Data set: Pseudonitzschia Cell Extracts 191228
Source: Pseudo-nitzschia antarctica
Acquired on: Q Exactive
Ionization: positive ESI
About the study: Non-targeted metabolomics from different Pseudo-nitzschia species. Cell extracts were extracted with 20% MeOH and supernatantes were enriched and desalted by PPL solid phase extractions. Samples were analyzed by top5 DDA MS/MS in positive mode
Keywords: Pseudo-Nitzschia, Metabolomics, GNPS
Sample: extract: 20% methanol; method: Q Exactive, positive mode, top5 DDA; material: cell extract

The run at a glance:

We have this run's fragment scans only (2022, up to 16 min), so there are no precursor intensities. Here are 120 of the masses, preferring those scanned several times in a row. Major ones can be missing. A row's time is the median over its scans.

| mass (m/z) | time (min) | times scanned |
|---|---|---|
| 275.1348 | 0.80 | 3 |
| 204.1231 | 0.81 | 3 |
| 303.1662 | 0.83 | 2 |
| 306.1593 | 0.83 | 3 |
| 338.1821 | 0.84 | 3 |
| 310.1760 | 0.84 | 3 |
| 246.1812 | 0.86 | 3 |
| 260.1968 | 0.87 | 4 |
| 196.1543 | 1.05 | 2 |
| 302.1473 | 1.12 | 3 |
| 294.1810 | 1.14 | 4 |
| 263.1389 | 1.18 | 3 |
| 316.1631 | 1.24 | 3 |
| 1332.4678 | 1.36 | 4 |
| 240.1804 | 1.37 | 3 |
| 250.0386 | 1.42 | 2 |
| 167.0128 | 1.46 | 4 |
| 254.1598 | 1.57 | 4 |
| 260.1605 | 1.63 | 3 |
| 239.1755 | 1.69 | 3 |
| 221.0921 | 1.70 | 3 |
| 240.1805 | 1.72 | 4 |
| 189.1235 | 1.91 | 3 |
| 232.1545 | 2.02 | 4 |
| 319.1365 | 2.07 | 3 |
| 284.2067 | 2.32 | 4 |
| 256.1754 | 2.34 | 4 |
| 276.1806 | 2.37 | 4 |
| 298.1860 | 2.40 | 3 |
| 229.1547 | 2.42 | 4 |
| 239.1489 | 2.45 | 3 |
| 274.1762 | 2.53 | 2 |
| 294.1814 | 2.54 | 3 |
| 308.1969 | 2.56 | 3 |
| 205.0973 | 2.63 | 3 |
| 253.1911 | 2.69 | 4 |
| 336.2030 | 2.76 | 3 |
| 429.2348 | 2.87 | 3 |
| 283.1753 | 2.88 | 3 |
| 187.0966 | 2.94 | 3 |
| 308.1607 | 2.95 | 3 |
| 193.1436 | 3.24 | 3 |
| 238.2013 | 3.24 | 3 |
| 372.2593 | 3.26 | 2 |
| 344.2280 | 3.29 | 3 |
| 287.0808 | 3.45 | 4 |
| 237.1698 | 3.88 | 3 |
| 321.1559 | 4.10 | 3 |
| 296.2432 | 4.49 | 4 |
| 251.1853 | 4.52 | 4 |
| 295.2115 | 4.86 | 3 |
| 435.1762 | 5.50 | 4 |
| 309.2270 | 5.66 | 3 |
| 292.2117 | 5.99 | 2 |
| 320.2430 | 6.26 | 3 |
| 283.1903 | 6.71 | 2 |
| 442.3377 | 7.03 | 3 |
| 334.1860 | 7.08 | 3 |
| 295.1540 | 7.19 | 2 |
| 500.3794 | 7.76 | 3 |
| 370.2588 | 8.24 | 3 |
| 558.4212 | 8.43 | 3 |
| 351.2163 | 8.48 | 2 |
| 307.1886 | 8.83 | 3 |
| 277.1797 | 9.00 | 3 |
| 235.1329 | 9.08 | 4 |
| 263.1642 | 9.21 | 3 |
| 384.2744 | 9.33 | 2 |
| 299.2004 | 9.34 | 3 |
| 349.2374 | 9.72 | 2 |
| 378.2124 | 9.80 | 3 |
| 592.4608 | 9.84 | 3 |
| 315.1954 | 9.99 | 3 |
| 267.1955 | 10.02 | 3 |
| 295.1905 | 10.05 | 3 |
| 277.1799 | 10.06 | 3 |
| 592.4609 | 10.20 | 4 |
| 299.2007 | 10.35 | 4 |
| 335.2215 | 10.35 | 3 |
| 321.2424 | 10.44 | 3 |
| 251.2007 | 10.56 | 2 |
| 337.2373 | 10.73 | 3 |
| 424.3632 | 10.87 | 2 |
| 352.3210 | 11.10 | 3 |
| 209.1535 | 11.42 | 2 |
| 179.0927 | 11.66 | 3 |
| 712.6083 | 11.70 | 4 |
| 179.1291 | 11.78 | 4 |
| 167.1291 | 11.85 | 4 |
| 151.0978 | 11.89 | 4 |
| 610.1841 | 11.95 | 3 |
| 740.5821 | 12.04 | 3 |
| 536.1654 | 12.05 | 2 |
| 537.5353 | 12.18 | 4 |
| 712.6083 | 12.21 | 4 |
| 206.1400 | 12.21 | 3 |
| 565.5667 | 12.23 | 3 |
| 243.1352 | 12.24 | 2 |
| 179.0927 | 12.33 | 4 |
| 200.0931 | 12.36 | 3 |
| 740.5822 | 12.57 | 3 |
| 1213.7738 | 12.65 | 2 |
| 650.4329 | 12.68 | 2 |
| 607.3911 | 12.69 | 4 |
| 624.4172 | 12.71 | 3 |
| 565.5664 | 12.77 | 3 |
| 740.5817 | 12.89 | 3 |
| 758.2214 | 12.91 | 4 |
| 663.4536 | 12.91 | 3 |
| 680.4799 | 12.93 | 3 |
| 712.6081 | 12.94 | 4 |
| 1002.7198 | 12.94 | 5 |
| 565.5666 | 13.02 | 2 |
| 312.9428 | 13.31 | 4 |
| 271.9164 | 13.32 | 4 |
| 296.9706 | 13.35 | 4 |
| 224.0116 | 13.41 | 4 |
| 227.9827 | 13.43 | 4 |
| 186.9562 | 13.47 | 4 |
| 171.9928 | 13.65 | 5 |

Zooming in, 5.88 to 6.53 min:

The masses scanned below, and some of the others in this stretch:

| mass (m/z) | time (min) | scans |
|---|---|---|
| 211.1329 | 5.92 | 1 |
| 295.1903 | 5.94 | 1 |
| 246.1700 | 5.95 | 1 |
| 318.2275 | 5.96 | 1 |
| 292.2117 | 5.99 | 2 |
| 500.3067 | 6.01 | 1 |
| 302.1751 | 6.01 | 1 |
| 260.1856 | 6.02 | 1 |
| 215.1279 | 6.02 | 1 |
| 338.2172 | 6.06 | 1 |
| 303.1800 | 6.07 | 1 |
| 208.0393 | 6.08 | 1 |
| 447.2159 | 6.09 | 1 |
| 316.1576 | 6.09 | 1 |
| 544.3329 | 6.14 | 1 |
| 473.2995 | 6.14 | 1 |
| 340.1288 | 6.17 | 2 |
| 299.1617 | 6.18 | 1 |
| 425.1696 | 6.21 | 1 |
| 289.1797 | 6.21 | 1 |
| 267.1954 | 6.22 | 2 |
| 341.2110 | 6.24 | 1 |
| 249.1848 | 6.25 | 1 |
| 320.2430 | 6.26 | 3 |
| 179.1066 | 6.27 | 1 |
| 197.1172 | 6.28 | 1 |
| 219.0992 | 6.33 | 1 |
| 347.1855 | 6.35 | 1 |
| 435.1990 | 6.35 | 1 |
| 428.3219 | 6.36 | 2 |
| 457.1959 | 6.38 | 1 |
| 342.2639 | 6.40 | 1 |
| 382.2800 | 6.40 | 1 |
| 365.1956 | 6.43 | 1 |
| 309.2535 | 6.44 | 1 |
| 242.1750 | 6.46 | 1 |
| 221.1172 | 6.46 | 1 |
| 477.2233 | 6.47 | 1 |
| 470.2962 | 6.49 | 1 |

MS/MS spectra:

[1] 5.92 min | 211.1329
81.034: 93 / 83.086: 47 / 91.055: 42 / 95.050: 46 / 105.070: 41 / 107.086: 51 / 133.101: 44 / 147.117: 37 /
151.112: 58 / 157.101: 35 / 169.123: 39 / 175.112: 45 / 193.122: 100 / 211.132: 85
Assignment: The ion is C12H19O3+.
Fragment ions: 211.132 C12H19O3+ precursor | 193.122 C12H17O2+ (H2O lost) | 175.112 C12H15O+ (2 H2O lost) | 169.123 C10H17O2+ (C2H2O lost) | 157.101 C12H13+ (3 H2O lost) | 151.112 C10H15O+ (C2H4O2 lost) | 147.117 C11H15+ (CH2O2 + H2O lost) | 133.101 C10H13+ (C2H6O3 lost) | 107.086 C8H11+ | 105.070 C8H9+ | 95.050 C6H7O+ | 91.055 C7H7+ | 83.086 C6H11+ | 81.034 C5H5O+

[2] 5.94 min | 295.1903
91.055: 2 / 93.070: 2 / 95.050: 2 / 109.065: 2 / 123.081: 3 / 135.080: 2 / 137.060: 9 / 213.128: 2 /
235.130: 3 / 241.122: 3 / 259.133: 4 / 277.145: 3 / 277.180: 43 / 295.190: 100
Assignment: Ion C17H27O4+, likely [M+H]+ of C17H26O4; structure open.
Fragment ions: 295.190 C17H27O4+ precursor | 277.180 C17H25O3+ (H2O lost) | 213.128 C15H17O+ | 137.060 C8H9O2+ | 135.080 C9H11O+ | 123.081 C8H11O+ | 109.065 C7H9O+ | 95.050 C6H7O+ | 93.070 C7H9+ | 91.055 C7H7+

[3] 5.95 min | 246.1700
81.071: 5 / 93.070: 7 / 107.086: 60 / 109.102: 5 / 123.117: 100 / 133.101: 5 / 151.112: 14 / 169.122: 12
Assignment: The ion is C12H24NO4+. Likely class: Prenol lipids.
Fragment ions: 169.122 C10H17O2+ (C2H7NO2 lost) | 151.112 C10H15O+ | 133.101 C10H13+ | 123.117 C9H15+ | 109.102 C8H13+ | 107.086 C8H11+ | 93.070 C7H9+ | 81.071 C6H9+

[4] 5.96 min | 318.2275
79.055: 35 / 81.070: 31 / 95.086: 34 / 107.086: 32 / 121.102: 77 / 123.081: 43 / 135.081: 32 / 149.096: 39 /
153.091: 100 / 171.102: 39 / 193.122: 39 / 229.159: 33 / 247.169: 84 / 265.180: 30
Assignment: Ion C16H32NO5+, likely [M+NH4]+ of C16H28O5; structure open.
Fragment ions: 265.180 C16H25O3+ (2 H2O + NH3 lost) | 247.169 C16H23O2+ | 229.159 C16H21O+ | 171.102 C9H15O3+ | 153.091 C9H13O2+ | 149.096 C10H13O+ | 135.081 C9H11O+ | 123.081 C8H11O+ | 121.102 C9H13+ | 107.086 C8H11+ | 95.086 C7H11+ | 81.070 C6H9+ | 79.055 C6H7+

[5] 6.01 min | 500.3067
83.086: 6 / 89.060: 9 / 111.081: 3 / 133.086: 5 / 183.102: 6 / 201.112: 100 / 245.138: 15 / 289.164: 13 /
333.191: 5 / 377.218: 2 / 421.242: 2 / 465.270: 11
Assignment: Ion C22H46NO11+, likely [M+NH4]+ of C22H42O11; structure open.
Fragment ions: 465.270 C22H41O10+ (H2O + NH3 lost) | 245.138 C12H21O5+ | 201.112 C10H17O4+ | 183.102 C10H15O3+ | 133.086 C6H13O3+ | 89.060 C4H9O2+ | 83.086 C6H11+

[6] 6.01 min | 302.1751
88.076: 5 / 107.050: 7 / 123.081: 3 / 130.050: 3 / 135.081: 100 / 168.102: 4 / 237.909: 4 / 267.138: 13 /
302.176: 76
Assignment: The ion is C18H24NO3+. Likely class: Benzene and substituted derivatives.
Fragment ions: 302.176 C18H24NO3+ precursor | 267.138 C18H19O2+ (H2O + NH3 lost) | 135.081 C9H11O+ | 107.050 C7H7O+ | 88.076 C4H10NO+

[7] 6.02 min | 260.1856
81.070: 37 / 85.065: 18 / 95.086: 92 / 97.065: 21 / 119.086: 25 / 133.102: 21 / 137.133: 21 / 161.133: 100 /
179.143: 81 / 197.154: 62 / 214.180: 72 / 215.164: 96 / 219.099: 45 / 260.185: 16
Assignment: The ion is C13H26NO4+.
Fragment ions: 260.185 C13H26NO4+ precursor | 215.164 C12H23O3+ (CH3NO lost) | 214.180 C12H24NO2+ (CH2O2 lost) | 197.154 C12H21O2+ (CH5NO2 lost) | 179.143 C12H19O+ | 161.133 C12H17+ | 137.133 C10H17+ | 133.102 C10H13+ | 119.086 C9H11+ | 97.065 C6H9O+ | 95.086 C7H11+ | 85.065 C5H9O+ | 81.070 C6H9+

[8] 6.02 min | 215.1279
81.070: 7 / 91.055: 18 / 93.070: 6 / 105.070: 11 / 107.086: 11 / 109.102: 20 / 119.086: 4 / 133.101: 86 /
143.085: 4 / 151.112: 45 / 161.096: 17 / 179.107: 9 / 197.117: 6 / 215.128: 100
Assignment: Level 3: C11H18O4 | [M+H]+ | 2-Undecenedioic acid or isomer | O=C(O)C=CCCCCCCCC(=O)O In shorthand, FA 11:2;O2. Belongs to Lipids and lipid-like molecules > Fatty Acyls.
Fragment ions: 215.128 C11H19O4+ precursor | 151.112 C10H15O+ (CH2O2 + H2O lost) | 133.101 C10H13+ | 109.102 C8H13+ | 107.086 C8H11+ | 105.070 C8H9+ | 93.070 C7H9+ | 91.055 C7H7+ | 81.070 C6H9+

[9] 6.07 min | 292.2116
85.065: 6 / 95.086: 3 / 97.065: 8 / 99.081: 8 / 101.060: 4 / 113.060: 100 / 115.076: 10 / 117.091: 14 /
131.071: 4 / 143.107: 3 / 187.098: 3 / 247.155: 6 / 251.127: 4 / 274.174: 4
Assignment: The ion is C14H30NO5+.
Fragment ions: 247.155 C12H23O5+ (C2H7N lost) | 117.091 C6H13O2+ | 115.076 C6H11O2+ | 113.060 C6H9O2+ | 101.060 C5H9O2+ | 99.081 C6H11O+ | 97.065 C6H9O+ | 85.065 C5H9O+

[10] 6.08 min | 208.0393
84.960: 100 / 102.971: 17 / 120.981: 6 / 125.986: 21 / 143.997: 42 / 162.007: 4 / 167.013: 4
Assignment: Likely calcium adduct ion: CaC7H10N3O2+.

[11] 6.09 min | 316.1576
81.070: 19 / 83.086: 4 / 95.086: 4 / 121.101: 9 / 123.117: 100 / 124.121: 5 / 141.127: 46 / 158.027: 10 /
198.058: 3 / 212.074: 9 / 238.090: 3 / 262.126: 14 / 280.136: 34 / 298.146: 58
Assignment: Ion C15H26NO4S+, likely [M+H]+ of C15H25NO4S; structure open.
Fragment ions: 212.074 C10H14NO2S+ | 158.027 C6H8NO2S+ | 141.127 C9H17O+ | 123.117 C9H15+ | 121.101 C9H13+ | 81.070 C6H9+

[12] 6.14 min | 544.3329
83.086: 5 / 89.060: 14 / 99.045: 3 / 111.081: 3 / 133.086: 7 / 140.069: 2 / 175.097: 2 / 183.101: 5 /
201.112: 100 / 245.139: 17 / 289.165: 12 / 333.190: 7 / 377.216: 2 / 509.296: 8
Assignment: [M+NH4]+ of C24H46O12; best candidate, uncertain: O=C(CCCCCCC(=O)OCCOCCOCCOCCO)OCCOCCOCCOCCO. Likely class: Fatty Acyls.
Fragment ions: 509.296 C24H45O11+ (H2O + NH3 lost) | 289.165 C14H25O6+ | 245.139 C12H21O5+ | 201.112 C10H17O4+ | 133.086 C6H13O3+ | 89.060 C4H9O2+ | 83.086 C6H11+
Chance of each structure for C24H46O12 [M+NH4]+: O=C(CCCCCCC(=O)OCCOCCOCCOCCO)OCCOCCOCCOCCO, p=62% | none of these, p=38%

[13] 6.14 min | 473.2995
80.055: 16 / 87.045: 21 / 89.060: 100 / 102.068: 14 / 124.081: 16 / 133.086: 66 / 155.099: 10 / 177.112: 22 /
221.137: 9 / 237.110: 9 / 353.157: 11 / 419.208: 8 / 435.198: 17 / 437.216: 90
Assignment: By mass alone: 133.086 C6H13O3+, 89.060 C4H9O2+, 87.045 C4H7O2+. Commonly read as 133.086 (polyethylene glycol unit), 89.060 (polyethylene glycol unit), though other structures fit.

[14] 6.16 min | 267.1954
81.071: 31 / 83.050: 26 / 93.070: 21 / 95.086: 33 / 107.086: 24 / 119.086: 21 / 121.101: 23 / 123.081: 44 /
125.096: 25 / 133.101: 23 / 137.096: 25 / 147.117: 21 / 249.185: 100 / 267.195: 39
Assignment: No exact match. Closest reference: FA 18:2;O3 ([M+H-2H2O]+ 293.2111), shifted by -26.0157 (-C2H2). 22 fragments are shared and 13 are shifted. That gives C16H27O3+. Treat the relationship as a lead only.
Fragment ions: 267.195 C16H27O3+ precursor | 249.185 C16H25O2+ (H2O lost) | 147.117 C11H15+ | 137.096 C9H13O+ | 133.101 C10H13+ | 125.096 C8H13O+ | 123.081 C8H11O+ | 121.101 C9H13+ | 119.086 C9H11+ | 107.086 C8H11+ | 95.086 C7H11+ | 93.070 C7H9+ | 83.050 C5H7O+ | 81.071 C6H9+

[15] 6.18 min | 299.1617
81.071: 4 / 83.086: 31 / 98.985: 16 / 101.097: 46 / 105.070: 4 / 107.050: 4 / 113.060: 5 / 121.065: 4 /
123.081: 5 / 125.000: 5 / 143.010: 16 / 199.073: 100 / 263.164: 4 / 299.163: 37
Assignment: [M+H]+ of C12H27O6P; best candidate, uncertain: Bis(2-butoxyethyl) hydrogen phosphate, CCCCOCCOP(=O)(O)OCCOCCCC. Likely class: Organic phosphoric acids and derivatives.
Fragment ions: 299.163 C12H28O6P+ precursor | 199.073 C6H16O5P+ | 143.010 C2H8O5P+ | 125.000 C2H6O4P+ | 123.081 C8H11O+ | 121.065 C8H9O+ | 113.060 C6H9O2+ | 107.050 C7H7O+ | 105.070 C8H9+ | 101.097 C6H13O+ | 98.985 H4O4P+ | 83.086 C6H11+
Chance of each structure for C12H27O6P [M+H]+: Bis(2-butoxyethyl) hydrogen phosphate, CCCCOCCOP(=O)(O)OCCOCCCC, p=59% | none of these, p=41%

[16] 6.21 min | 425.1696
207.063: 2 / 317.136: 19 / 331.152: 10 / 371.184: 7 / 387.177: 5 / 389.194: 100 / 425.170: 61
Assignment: Tentative composition C20H31ClNaO6+.
Fragment ions: 425.170 C20H31ClNaO6+ precursor | 389.194 C20H30NaO6+ (HCl lost) | 331.152 C17H24NaO5+ (C3H7ClO lost) | 317.136 C16H22NaO5+

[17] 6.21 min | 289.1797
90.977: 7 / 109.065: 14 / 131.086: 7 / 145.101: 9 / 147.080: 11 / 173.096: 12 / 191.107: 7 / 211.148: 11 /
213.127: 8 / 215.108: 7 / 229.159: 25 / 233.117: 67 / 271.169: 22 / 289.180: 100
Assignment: The ion is C18H25O3+.
Fragment ions: 289.180 C18H25O3+ precursor | 233.117 C14H17O3+ (C4H8 lost) | 229.159 C16H21O+ (C2H4O2 lost) | 215.108 C14H15O2+ (C4H10O lost) | 211.148 C16H19+ (C2H6O3 lost) | 191.107 C12H15O2+ (C6H10O lost) | 173.096 C12H13O+ | 147.080 C10H11O+ | 145.101 C11H13+ | 131.086 C10H11+ | 109.065 C7H9O+

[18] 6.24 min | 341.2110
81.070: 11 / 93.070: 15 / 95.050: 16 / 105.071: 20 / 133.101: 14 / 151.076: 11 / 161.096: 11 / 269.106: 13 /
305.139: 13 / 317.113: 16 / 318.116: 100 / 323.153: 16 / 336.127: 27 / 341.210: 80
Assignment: By mass alone: 151.076 C9H11O2+, 133.101 C10H13+, 105.071 C8H9+, 95.050 C6H7O+, 93.070 C7H9+, 81.070 C6H9+.

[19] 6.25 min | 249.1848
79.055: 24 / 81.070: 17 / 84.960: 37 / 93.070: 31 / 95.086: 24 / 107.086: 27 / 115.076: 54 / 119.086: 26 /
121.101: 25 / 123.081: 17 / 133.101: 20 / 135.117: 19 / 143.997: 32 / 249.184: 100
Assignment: By mass alone: 135.117 C10H15+, 133.101 C10H13+, 123.081 C8H11O+, 121.101 C9H13+, 119.086 C9H11+, 115.076 C6H11O2+, 107.086 C8H11+, 95.086 C7H11+, 93.070 C7H9+, 81.070 C6H9+, 79.055 C6H7+.

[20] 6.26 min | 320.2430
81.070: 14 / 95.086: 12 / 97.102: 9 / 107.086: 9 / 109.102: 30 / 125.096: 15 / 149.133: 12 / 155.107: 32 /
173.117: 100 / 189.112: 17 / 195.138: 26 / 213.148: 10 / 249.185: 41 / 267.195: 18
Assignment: Tentatively the lipid FA 16:1;O3 (C16H30O5, [M+NH4]+).
Fragment ions: 249.185 C16H25O2+ | 189.112 C9H17O4+ | 173.117 C9H17O3+ | 155.107 C9H15O2+ | 149.133 C11H17+ | 125.096 C8H13O+ | 109.102 C8H13+ | 107.086 C8H11+ | 97.102 C7H13+ | 95.086 C7H11+ | 81.070 C6H9+

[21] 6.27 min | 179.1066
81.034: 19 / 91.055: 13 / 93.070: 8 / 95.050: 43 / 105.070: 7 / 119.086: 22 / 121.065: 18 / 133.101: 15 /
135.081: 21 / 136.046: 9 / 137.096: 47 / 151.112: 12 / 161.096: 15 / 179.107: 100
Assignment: The ion is C11H15O2+.
Fragment ions: 179.107 C11H15O2+ precursor | 161.096 C11H13O+ (H2O lost) | 151.112 C10H15O+ (CO lost) | 137.096 C9H13O+ (C2H2O lost) | 135.081 C9H11O+ (C2H4O lost) | 133.101 C10H13+ (CH2O2 lost) | 121.065 C8H9O+ (C3H6O lost) | 119.086 C9H11+ (C2H4O2 lost) | 105.070 C8H9+ (C3H6O2 lost) | 95.050 C6H7O+ (C5H8O lost) | 93.070 C7H9+ (C4H6O2 lost) | 91.055 C7H7+ (C4H8O2 lost) | 81.034 C5H5O+ (C6H10O lost)

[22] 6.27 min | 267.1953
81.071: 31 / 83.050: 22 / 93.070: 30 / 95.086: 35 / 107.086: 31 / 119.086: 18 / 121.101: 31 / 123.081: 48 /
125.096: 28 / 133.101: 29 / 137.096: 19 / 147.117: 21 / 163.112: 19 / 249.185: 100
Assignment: Comes out with scan 20, and together they fit one molecule, C16H30O5, as [M+NH4]+ there and [M+H-2H2O]+ here. The ion is then C16H27O3+.
Fragment ions: 249.185 C16H25O2+ (H2O lost) | 163.112 C11H15O+ | 147.117 C11H15+ | 137.096 C9H13O+ | 133.101 C10H13+ | 125.096 C8H13O+ | 123.081 C8H11O+ | 121.101 C9H13+ | 119.086 C9H11+ | 107.086 C8H11+ | 95.086 C7H11+ | 93.070 C7H9+ | 83.050 C5H7O+ | 81.071 C6H9+

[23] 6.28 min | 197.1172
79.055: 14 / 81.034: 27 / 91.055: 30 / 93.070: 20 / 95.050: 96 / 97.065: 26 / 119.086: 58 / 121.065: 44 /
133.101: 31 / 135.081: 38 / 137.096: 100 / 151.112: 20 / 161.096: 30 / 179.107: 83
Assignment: The ion is C11H17O3+.
Fragment ions: 179.107 C11H15O2+ (H2O lost) | 161.096 C11H13O+ (2 H2O lost) | 151.112 C10H15O+ (CH2O2 lost) | 137.096 C9H13O+ (C2H4O2 lost) | 135.081 C9H11O+ (C2H6O2 lost) | 133.101 C10H13+ (CH2O2 + H2O lost) | 121.065 C8H9O+ (C3H8O2 lost) | 119.086 C9H11+ (C2H6O3 lost) | 97.065 C6H9O+ | 95.050 C6H7O+ | 93.070 C7H9+ | 91.055 C7H7+ | 81.034 C5H5O+ | 79.055 C6H7+

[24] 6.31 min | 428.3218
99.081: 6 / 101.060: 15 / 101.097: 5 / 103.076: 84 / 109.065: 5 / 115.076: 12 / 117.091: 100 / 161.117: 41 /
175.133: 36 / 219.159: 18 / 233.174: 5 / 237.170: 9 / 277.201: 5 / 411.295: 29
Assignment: Ion C20H46NO8+, likely [M+NH4]+ of C20H42O8; structure open. Likely class: Glycerolipids.
Fragment ions: 237.170 C11H25O5+ | 219.159 C11H23O4+ | 175.133 C9H19O3+ | 161.117 C8H17O3+ | 117.091 C6H13O2+ | 115.076 C6H11O2+ | 109.065 C7H9O+ | 103.076 C5H11O2+ | 101.097 C6H13O+ | 101.060 C5H9O2+ | 99.081 C6H11O+

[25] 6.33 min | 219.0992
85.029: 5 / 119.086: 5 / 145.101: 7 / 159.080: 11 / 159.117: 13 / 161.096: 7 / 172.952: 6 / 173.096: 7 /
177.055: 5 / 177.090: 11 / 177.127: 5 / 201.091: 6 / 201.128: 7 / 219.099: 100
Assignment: Tentative composition C11H16NaO3+.
Fragment ions: 219.099 C11H16NaO3+ precursor | 177.090 C9H14NaO2+ (C2H2O lost) | 161.096 C11H13O+ | 159.080 C11H11O+ | 145.101 C11H13+ | 119.086 C9H11+ | 85.029 C4H5O2+

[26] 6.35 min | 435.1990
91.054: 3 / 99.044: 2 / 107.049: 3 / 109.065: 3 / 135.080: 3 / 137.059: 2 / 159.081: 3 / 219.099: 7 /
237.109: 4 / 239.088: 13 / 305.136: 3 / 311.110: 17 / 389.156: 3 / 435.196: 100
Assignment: By mass alone: 109.065 C7H9O+, 107.049 C7H7O+, 99.044 C5H7O2+, 91.054 C7H7+. Commonly read as 91.054 (benzyl or tropylium), though other structures fit.

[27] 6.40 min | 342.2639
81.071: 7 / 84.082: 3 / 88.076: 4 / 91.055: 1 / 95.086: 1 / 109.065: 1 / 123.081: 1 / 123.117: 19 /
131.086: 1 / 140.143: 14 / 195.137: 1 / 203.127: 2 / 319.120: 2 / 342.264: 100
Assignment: The ion is C19H36NO4+. Likely class: Fatty Acyls.
Fragment ions: 342.264 C19H36NO4+ precursor | 140.143 C9H18N+ | 131.086 C10H11+ | 123.117 C9H15+ | 123.081 C8H11O+ | 109.065 C7H9O+ | 95.086 C7H11+ | 91.055 C7H7+ | 88.076 C4H10NO+ | 84.082 C5H10N+ | 81.071 C6H9+

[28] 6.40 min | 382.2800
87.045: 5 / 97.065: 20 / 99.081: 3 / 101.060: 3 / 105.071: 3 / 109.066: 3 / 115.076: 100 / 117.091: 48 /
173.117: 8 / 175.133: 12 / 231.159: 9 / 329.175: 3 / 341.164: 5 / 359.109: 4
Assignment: Ion C18H40NO7+, likely [M+NH4]+ of C18H36O7; structure open. Likely class: Organooxygen compounds.
Fragment ions: 175.133 C9H19O3+ | 173.117 C9H17O3+ | 117.091 C6H13O2+ | 115.076 C6H11O2+ | 97.065 C6H9O+ | 87.045 C4H7O2+
Chance of each structure for C18H36O7 [M+NH4]+: CC(O)COC(C)COC(C)COC(C)COC(C)COCC1CO1 (in silico), p=7% | CC(O)COC(C)COCC(C)OCC(C)OCC1COC(C)(C)O1, p=4% | CC(=O)COCC(C)OCC(C)OCC(C)OCC(C)OCC(C)O (in silico), p=3% | none of these, p=86%

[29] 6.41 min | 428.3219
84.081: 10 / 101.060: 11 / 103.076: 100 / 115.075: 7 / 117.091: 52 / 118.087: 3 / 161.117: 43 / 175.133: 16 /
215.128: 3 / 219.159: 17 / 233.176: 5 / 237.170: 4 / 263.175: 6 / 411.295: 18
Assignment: Ion C20H46NO8+, likely [M+NH4]+ of C20H42O8; structure open. Likely class: Glycerolipids.
Fragment ions: 233.176 C12H25O4+ | 219.159 C11H23O4+ | 175.133 C9H19O3+ | 161.117 C8H17O3+ | 117.091 C6H13O2+ | 115.075 C6H11O2+ | 103.076 C5H11O2+ | 101.060 C5H9O2+

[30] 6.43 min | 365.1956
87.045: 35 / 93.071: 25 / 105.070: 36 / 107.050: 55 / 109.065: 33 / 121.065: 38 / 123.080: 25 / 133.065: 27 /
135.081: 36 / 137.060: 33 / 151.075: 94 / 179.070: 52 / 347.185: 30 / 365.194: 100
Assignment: Losses from the precursor: H2O to 347.185. By mass alone: 135.081 C9H11O+, 123.080 C8H11O+, 121.065 C8H9O+, 109.065 C7H9O+, 107.050 C7H7O+, 105.070 C8H9+, 93.071 C7H9+, 87.045 C4H7O2+.

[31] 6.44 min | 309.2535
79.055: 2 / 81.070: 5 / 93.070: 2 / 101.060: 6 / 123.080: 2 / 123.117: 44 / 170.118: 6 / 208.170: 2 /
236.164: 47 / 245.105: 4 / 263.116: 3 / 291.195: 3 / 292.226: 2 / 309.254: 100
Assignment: The ion is C18H33N2O2+.
Fragment ions: 309.254 C18H33N2O2+ precursor | 236.164 C14H22NO2+ (C4H11N lost) | 170.118 C9H16NO2+ | 123.117 C9H15+ | 101.060 C5H9O2+ | 93.070 C7H9+ | 81.070 C6H9+

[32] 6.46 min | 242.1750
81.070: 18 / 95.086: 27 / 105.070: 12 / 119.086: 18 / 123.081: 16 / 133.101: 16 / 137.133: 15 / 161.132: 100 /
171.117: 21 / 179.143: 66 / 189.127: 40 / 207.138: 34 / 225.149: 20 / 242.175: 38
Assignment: The ion is C13H24NO3+.
Fragment ions: 242.175 C13H24NO3+ precursor | 225.149 C13H21O3+ (NH3 lost) | 207.138 C13H19O2+ (H2O + NH3 lost) | 189.127 C13H17O+ (2 H2O + NH3 lost) | 179.143 C12H19O+ (CH5NO2 lost) | 171.117 C13H15+ | 161.132 C12H17+ | 137.133 C10H17+ | 133.101 C10H13+ | 123.081 C8H11O+ | 119.086 C9H11+ | 105.070 C8H9+ | 95.086 C7H11+ | 81.070 C6H9+

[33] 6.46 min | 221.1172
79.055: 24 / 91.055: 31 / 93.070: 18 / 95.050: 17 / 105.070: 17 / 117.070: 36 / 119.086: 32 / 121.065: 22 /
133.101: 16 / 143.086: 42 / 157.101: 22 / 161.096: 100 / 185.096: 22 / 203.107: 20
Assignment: The ion is C13H17O3+.
Fragment ions: 203.107 C13H15O2+ (H2O lost) | 185.096 C13H13O+ (2 H2O lost) | 161.096 C11H13O+ (C2H4O2 lost) | 157.101 C12H13+ (CH2O2 + H2O lost) | 143.086 C11H11+ (C2H6O3 lost) | 133.101 C10H13+ (C3H4O3 lost) | 121.065 C8H9O+ | 119.086 C9H11+ | 117.070 C9H9+ | 105.070 C8H9+ | 95.050 C6H7O+ | 93.070 C7H9+ | 91.055 C7H7+ | 79.055 C6H7+

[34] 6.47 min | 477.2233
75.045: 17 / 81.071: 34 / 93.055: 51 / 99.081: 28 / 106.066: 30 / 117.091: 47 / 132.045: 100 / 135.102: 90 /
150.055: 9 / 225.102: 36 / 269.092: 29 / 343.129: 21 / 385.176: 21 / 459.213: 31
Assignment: Level 4: C24H32N2O8 | [M+H]+.
Fragment ions: 459.213 C24H31N2O7+ (H2O lost) | 385.176 C21H25N2O5+ (C3H8O3 lost) | 343.129 C18H19N2O5+ | 269.092 C15H13N2O3+ | 225.102 C14H13N2O+ | 150.055 C8H8NO2+ | 135.102 C6H15O3+ | 132.045 C8H6NO+ | 117.091 C6H13O2+ | 106.066 C7H8N+ | 99.081 C6H11O+ | 93.055 C3H9O3+ | 81.071 C6H9+ | 75.045 C3H7O2+

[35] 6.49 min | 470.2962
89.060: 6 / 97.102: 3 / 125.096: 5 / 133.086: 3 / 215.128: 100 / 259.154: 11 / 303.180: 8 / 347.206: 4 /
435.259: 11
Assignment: Ion C21H44NO10+, likely [M+NH4]+ of C21H40O10; structure open.
Fragment ions: 435.259 C21H39O9+ (H2O + NH3 lost) | 215.128 C11H19O4+ | 125.096 C8H13O+ | 89.060 C4H9O2+
Chance of each structure for C21H40O10 [M+NH4]+: O=C(O)CCCCCCCC(=O)OCCOCCOCCOCCOCCOCCO (in silico), p=21% | none of these, p=79%

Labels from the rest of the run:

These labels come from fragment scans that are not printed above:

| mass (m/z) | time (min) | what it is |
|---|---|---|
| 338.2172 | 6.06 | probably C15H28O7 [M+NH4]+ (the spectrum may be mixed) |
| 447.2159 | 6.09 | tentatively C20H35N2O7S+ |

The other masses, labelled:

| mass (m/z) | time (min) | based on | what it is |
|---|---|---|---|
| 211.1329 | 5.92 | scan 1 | C12H19O3+ |
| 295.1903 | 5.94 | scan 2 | probably C17H26O4 [M+H]+ |
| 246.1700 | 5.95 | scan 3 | C12H24NO4+ |
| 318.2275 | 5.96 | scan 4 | probably C16H28O5 [M+NH4]+ |
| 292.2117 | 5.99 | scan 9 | C14H30NO5+ |
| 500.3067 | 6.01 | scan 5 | probably C22H42O11 [M+NH4]+ |
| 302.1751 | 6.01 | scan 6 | C18H24NO3+ |
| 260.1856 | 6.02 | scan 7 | C13H26NO4+ |
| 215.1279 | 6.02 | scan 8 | tentatively 2-Undecenedioic acid or an isomer, C11H18O4 [M+H]+ |
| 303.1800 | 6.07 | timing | probably [M+H-H2O]+ of the molecule that gives 338.2172 (C15H28O7) |
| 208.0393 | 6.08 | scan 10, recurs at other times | probably a calcium adduct ion (perhaps background, or a peak's tail) |
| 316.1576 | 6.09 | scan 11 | probably C15H25NO4S [M+H]+ |
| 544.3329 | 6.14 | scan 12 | tentatively O=C(CCCCCCC(=O)OCCOCCOCCOCCO)OCCOCCOCCOCCO, C24H46O12 [M+NH4]+, usually a lab contaminant |
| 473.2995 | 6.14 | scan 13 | not assigned |
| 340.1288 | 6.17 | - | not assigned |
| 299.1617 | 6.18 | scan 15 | tentatively Bis(2-butoxyethyl) hydrogen phosphate, C12H27O6P [M+H]+, usually a lab contaminant |
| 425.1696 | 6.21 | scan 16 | tentatively C20H31ClNaO6+ |
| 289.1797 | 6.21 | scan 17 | C18H25O3+ |
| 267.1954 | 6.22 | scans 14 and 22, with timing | probably [M+H-2H2O]+ of the molecule that gives 320.2430 (tentatively FA 16:1;O3) |
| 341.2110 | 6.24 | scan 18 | not assigned |
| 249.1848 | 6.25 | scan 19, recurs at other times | not assigned (perhaps background, or a peak's tail) |
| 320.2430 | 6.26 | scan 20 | tentatively FA 16:1;O3, C16H30O5 [M+NH4]+ |
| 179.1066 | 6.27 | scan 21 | C11H15O2+ |
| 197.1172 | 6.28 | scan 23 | C11H17O3+ |
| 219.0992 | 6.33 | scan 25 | tentatively C11H16NaO3+ |
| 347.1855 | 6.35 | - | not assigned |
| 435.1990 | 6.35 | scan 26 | not assigned |
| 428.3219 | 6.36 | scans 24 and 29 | probably C20H42O8 [M+NH4]+ |
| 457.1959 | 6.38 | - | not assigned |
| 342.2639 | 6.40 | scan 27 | C19H36NO4+ |
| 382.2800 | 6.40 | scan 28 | probably C18H36O7 [M+NH4]+ |
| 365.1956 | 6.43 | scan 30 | not assigned |
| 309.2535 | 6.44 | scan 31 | C18H33N2O2+ |
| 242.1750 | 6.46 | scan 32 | C13H24NO3+ |
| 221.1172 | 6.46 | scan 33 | C13H17O3+ |
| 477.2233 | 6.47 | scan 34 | probably C24H32N2O8 [M+H]+ |
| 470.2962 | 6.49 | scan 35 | probably C21H40O10 [M+NH4]+, in a PEG-type series, so probably a contaminant |

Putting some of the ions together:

- At 6.06 min, 2 masses probably come from one molecule, C15H28O7: 338.2172 [M+NH4]+ and 303.1800 [M+H-H2O]+.
- At 6.26 min, 2 masses probably come from one molecule, tentatively FA 16:1;O3 (C16H30O5): 320.2430 [M+NH4]+ and 267.1954 [M+H-2H2O]+.